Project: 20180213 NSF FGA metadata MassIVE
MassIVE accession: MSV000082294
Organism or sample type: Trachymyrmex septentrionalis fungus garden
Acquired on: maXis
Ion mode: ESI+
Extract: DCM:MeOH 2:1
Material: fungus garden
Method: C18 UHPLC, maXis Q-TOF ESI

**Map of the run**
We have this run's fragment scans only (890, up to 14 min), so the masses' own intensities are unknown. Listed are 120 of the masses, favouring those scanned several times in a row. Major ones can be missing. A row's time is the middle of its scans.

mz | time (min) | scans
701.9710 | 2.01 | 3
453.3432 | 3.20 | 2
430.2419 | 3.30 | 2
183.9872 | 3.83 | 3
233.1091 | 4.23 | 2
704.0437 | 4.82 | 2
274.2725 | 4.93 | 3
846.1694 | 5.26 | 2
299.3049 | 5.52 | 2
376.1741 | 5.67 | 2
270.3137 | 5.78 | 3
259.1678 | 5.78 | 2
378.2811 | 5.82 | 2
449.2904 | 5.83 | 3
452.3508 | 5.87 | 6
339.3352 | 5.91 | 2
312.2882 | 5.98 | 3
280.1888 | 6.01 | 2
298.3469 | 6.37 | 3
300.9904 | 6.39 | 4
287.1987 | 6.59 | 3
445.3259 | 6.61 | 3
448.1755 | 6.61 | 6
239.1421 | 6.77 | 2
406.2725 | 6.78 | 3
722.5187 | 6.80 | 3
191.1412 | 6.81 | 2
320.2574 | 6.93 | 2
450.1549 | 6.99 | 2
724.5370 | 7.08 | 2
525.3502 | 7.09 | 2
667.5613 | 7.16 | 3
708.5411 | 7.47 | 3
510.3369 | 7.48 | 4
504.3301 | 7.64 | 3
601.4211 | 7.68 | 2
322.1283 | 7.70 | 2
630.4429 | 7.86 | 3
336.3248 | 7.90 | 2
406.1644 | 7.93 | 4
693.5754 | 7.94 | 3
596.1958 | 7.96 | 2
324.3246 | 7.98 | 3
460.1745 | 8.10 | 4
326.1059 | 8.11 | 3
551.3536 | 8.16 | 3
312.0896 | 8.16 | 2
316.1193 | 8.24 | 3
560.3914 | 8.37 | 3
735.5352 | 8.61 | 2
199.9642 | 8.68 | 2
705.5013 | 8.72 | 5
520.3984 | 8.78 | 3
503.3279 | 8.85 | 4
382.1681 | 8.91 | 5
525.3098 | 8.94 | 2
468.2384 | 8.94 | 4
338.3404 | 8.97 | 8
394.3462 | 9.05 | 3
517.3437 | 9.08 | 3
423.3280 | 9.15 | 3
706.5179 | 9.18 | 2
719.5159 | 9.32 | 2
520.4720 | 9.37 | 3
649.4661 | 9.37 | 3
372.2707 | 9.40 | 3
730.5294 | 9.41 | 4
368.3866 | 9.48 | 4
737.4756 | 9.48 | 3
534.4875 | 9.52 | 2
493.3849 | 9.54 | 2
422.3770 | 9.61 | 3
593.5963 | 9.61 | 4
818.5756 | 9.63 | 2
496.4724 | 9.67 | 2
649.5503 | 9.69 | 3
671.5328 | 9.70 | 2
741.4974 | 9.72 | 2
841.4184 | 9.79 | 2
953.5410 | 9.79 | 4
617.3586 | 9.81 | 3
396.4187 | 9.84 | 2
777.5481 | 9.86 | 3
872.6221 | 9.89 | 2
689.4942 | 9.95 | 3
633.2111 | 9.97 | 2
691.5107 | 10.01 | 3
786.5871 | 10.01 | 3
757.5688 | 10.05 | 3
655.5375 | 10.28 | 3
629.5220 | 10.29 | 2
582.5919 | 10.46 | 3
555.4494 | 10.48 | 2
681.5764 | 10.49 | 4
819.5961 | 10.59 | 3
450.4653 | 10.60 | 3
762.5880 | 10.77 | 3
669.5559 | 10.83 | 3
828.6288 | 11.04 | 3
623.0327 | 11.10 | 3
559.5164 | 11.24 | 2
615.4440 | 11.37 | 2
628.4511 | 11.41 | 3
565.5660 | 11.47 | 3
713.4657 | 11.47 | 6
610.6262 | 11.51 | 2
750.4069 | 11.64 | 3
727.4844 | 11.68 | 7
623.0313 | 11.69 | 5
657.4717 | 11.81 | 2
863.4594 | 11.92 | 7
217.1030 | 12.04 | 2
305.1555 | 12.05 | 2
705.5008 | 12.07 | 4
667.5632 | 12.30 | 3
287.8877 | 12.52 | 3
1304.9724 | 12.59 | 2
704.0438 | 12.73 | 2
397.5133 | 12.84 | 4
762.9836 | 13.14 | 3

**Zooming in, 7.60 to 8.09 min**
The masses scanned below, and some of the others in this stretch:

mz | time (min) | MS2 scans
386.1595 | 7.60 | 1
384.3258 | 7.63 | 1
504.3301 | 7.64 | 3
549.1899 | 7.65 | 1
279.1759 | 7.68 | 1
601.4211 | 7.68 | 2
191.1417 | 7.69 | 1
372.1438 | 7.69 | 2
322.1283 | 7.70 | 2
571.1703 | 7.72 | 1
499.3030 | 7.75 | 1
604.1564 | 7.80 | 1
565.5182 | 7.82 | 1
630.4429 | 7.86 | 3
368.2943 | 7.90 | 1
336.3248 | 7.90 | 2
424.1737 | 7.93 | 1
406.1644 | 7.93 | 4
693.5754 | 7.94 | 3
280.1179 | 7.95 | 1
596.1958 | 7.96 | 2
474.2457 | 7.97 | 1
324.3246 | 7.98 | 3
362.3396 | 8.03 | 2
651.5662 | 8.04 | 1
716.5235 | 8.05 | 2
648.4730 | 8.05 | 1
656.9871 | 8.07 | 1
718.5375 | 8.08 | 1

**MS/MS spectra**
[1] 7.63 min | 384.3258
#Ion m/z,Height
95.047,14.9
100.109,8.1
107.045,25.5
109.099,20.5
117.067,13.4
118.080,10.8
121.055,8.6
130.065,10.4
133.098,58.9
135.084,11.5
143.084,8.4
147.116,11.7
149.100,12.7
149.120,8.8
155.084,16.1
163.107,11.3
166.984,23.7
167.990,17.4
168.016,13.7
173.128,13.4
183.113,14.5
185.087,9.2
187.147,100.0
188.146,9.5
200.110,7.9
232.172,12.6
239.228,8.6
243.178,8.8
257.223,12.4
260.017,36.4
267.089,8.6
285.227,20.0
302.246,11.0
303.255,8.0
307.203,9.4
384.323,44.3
Ion formula probably C26H42NO+. Much of the strong signal is not assigned to this ion.

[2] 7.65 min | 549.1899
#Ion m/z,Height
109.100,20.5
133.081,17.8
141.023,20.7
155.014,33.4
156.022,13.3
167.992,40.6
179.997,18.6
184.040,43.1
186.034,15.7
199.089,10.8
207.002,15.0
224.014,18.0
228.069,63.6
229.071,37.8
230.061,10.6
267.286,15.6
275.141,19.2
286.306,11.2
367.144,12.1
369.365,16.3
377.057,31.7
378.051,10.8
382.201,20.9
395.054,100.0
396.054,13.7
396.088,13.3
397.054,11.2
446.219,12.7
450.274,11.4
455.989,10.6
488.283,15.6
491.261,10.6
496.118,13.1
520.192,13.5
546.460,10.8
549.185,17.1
Ion C27H37N2O4S3+, likely [M+H]+ of C27H36N2O4S3; structure open. A better scan would help confirm this. (p = 0.74).
Annotated peaks: 109.100 C8H13+ | 184.040 C11H6NO2+ | 199.089 C9H15N2OS+ | 228.069 C10H14NO3S+ | 229.071 C11H17OS2+ | 382.201 C20H32NO4S+ | 395.054 C17H19N2O3S3+ | 446.219 C25H36NO2S2+ | 549.185 C27H37N2O4S3+ (precursor)

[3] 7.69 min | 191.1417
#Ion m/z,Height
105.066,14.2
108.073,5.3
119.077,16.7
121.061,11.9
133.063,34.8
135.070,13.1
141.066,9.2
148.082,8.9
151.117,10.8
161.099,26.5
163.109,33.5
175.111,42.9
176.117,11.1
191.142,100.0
Ion formula probably C13H19O+. A better scan would help confirm this. Much of the strong signal is not assigned to this ion.

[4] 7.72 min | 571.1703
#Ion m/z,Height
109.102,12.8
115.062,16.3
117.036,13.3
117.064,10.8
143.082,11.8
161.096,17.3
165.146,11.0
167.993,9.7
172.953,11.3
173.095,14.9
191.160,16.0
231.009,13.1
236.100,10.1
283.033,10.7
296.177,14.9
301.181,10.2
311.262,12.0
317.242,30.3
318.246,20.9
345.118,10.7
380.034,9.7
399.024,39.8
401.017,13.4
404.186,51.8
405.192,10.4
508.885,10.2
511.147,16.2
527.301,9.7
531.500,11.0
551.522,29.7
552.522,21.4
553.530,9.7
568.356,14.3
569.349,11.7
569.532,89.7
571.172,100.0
Comes out with scan 2, and together they fit one molecule, C27H36N2O4S3, as [M+H]+ there and [M+Na]+ here. That would make the ion C27H36N2NaO4S3+.

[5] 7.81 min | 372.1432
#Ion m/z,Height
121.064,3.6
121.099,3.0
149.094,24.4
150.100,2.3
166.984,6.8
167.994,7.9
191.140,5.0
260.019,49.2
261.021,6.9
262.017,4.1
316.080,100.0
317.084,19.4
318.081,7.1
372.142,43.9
Ion C21H26NOS2+, likely [M+H]+ of C21H25NOS2; structure open. (p = 0.91).
Annotated peaks: 167.994 C7H6NS2+ | 260.019 C13H10NOS2+ | 316.080 C17H18NOS2+ loss of C4H8 | 372.142 C21H26NOS2+ (precursor)
Chance of each structure for C21H25NOS2 [M+H]+: 0.19 CC(C)(C)c1cc(Sc2nc3ccccc3s2)cc(C(C)(C)C)c1O (in silico) | 0.04 CC(C)(C)c1cc(Sc2nc3ccccc3s2)c(O)c(C(C)(C)C)c1 (in silico) | 0.77 something else

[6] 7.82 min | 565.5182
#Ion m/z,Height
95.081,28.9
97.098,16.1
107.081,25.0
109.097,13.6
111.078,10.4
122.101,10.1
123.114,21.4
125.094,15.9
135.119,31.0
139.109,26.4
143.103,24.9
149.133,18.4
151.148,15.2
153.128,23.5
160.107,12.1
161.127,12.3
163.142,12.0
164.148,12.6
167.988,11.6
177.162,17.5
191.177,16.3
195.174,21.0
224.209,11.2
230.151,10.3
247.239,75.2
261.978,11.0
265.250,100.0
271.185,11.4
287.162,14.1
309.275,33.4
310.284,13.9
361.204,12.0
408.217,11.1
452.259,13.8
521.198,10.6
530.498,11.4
The ion is C36H69O4+. Much of the strong signal is not assigned to this ion.

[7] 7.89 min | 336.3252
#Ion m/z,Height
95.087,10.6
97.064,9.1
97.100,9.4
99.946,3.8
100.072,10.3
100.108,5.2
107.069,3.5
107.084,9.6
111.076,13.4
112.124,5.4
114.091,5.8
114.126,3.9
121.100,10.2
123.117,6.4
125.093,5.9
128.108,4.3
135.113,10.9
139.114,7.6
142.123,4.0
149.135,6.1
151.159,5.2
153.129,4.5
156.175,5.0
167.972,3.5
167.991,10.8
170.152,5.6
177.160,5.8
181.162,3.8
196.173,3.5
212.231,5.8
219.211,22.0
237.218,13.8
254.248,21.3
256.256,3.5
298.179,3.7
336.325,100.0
Ion formula probably C22H42NO+. A better scan would help confirm this.

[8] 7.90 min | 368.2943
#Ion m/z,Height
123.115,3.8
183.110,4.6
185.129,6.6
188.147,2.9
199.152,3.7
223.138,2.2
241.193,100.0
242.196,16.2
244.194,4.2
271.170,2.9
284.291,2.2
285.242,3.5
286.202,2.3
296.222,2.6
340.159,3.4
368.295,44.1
Ion formula probably C23H39NNaO+. Another ion of the same compound would help confirm this. (p = 0.70)

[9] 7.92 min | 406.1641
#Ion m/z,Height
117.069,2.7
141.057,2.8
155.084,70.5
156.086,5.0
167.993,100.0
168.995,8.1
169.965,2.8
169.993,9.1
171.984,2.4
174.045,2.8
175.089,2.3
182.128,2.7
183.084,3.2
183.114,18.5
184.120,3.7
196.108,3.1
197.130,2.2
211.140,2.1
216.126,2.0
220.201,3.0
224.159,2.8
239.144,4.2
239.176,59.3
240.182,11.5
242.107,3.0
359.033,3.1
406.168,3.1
Formula candidates: C16H28N3O7S+, score 0.09. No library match.

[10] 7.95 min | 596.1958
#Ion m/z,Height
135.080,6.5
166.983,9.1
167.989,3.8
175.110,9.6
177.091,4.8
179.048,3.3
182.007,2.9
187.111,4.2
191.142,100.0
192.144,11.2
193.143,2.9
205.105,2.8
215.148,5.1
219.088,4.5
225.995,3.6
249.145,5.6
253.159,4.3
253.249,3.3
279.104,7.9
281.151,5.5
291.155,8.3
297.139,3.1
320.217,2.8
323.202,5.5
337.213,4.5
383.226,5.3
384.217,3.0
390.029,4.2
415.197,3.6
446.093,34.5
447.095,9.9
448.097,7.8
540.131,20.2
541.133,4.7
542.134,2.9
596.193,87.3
Precursor loses C4H8 to 540.131. No confident formula. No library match.

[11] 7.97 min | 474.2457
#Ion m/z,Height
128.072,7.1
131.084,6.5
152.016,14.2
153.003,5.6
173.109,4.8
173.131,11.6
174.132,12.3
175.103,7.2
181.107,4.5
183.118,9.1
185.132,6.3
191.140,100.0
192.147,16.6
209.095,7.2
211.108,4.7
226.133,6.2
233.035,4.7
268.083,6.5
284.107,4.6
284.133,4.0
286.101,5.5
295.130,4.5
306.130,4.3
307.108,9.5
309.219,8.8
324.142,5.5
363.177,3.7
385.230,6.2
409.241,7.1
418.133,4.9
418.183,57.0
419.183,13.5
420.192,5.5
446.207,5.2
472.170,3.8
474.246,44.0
Precursor loses C4H8 to 418.183. Small ions: 128.072 C6H10NO2+. No confident formula. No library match.

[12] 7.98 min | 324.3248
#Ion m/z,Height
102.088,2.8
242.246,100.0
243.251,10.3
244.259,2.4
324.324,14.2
Ion C21H42NO+, likely [M+H]+ of C21H41NO; structure open. A better scan would help confirm this. (p = 0.89).
Annotated peaks: 242.246 C15H32NO+ loss of C6H10 | 324.324 C21H42NO+ (precursor)

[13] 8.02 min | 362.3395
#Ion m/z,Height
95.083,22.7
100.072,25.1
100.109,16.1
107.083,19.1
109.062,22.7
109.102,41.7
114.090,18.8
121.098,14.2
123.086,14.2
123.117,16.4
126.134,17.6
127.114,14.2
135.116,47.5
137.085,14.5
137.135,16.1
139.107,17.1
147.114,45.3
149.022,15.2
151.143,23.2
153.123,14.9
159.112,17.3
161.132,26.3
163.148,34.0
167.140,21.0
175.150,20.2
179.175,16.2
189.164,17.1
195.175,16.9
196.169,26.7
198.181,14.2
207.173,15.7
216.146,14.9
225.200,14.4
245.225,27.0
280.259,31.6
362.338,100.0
The ion is C24H44NO+. A better scan would help confirm this. Much of the strong signal is not assigned to this ion.

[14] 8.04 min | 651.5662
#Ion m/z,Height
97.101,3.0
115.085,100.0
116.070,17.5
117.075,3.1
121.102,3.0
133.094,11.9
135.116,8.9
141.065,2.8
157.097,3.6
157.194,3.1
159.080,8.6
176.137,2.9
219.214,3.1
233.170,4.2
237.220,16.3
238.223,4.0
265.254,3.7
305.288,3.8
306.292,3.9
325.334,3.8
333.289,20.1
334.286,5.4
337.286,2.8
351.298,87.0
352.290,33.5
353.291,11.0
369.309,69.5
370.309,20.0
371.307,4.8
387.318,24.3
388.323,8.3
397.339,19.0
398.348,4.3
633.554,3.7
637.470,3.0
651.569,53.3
Ion C39H75N2O5+, likely [M+H]+ of C39H74N2O5; structure open. (p = 0.93). Class: Carboxylic acids and derivatives.
Annotated peaks: 116.070 C5H10NO2+ | 135.116 C10H15+ | 159.080 C11H11O+ | 237.220 C16H29O+ | 333.289 C21H37N2O+ | 351.298 C21H39N2O2+ | 369.309 C21H41N2O3+ | 387.318 C21H43N2O4+ | 397.339 C23H45N2O3+ | 651.569 C39H75N2O5+ (precursor)
Chance of each structure for C39H74N2O5 [M+H]+: 0.09 CCCCCCCCC=CCCCCCCCC(=O)OC(CCCCCCCCCCCCC)CC(=O)NC(CCCN)C(=O)O (in silico) | 0.07 CCCCCCCCC=CCCCCCCCC(=O)OC(CCCCCCCC)CCCCCCC(=O)NC(CCCN)C(=O)O | 0.84 something else

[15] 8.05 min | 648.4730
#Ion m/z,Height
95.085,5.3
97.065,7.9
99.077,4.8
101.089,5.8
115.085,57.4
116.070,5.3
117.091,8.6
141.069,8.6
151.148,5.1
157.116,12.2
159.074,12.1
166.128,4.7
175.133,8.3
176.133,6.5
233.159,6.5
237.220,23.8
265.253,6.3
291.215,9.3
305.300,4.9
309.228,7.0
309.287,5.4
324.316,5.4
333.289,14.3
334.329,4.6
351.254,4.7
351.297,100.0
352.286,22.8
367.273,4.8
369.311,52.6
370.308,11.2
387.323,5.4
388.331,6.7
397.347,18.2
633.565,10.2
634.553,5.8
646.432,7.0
Small ions: 151.148 C11H19+, 116.070 C5H10NO2+, 95.085 C7H11+. No confident formula. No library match.

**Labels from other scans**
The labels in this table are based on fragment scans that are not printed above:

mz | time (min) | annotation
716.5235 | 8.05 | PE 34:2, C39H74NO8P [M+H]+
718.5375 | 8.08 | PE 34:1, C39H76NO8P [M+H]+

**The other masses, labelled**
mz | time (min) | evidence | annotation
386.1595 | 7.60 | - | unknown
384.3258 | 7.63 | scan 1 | tentatively C26H42NO+ (the spectrum may be mixed)
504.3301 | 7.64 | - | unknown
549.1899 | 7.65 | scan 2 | probably C27H36N2O4S3 [M+H]+
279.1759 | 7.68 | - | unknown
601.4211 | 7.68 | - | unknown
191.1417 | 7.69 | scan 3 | tentatively C13H19O+ (the spectrum may be mixed)
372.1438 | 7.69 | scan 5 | probably C21H25NOS2 [M+H]+
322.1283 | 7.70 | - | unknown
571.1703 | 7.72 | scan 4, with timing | probably [M+Na]+ of the molecule that gives 549.1899 (C27H36N2O4S3)
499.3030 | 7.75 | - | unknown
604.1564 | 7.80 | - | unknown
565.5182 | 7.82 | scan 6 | probably C36H69O4+ (the spectrum may be mixed)
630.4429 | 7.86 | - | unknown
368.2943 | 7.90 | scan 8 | tentatively C23H39NNaO+
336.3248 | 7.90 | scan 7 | tentatively C22H42NO+
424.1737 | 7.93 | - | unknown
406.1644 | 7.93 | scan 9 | unknown
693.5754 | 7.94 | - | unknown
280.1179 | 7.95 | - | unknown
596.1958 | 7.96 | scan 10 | unknown
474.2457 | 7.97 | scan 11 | unknown
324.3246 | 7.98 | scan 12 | probably C21H41NO [M+H]+
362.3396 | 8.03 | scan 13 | probably C24H44NO+ (the spectrum may be mixed)
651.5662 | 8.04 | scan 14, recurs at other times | probably C39H74N2O5 [M+H]+ (perhaps background, or a peak's tail)
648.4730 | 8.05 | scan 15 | unknown
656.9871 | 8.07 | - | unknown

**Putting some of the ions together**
- At 7.65 min, 2 masses probably come from one molecule, C27H36N2O4S3: 549.1899 [M+H]+ and 571.1703 [M+Na]+.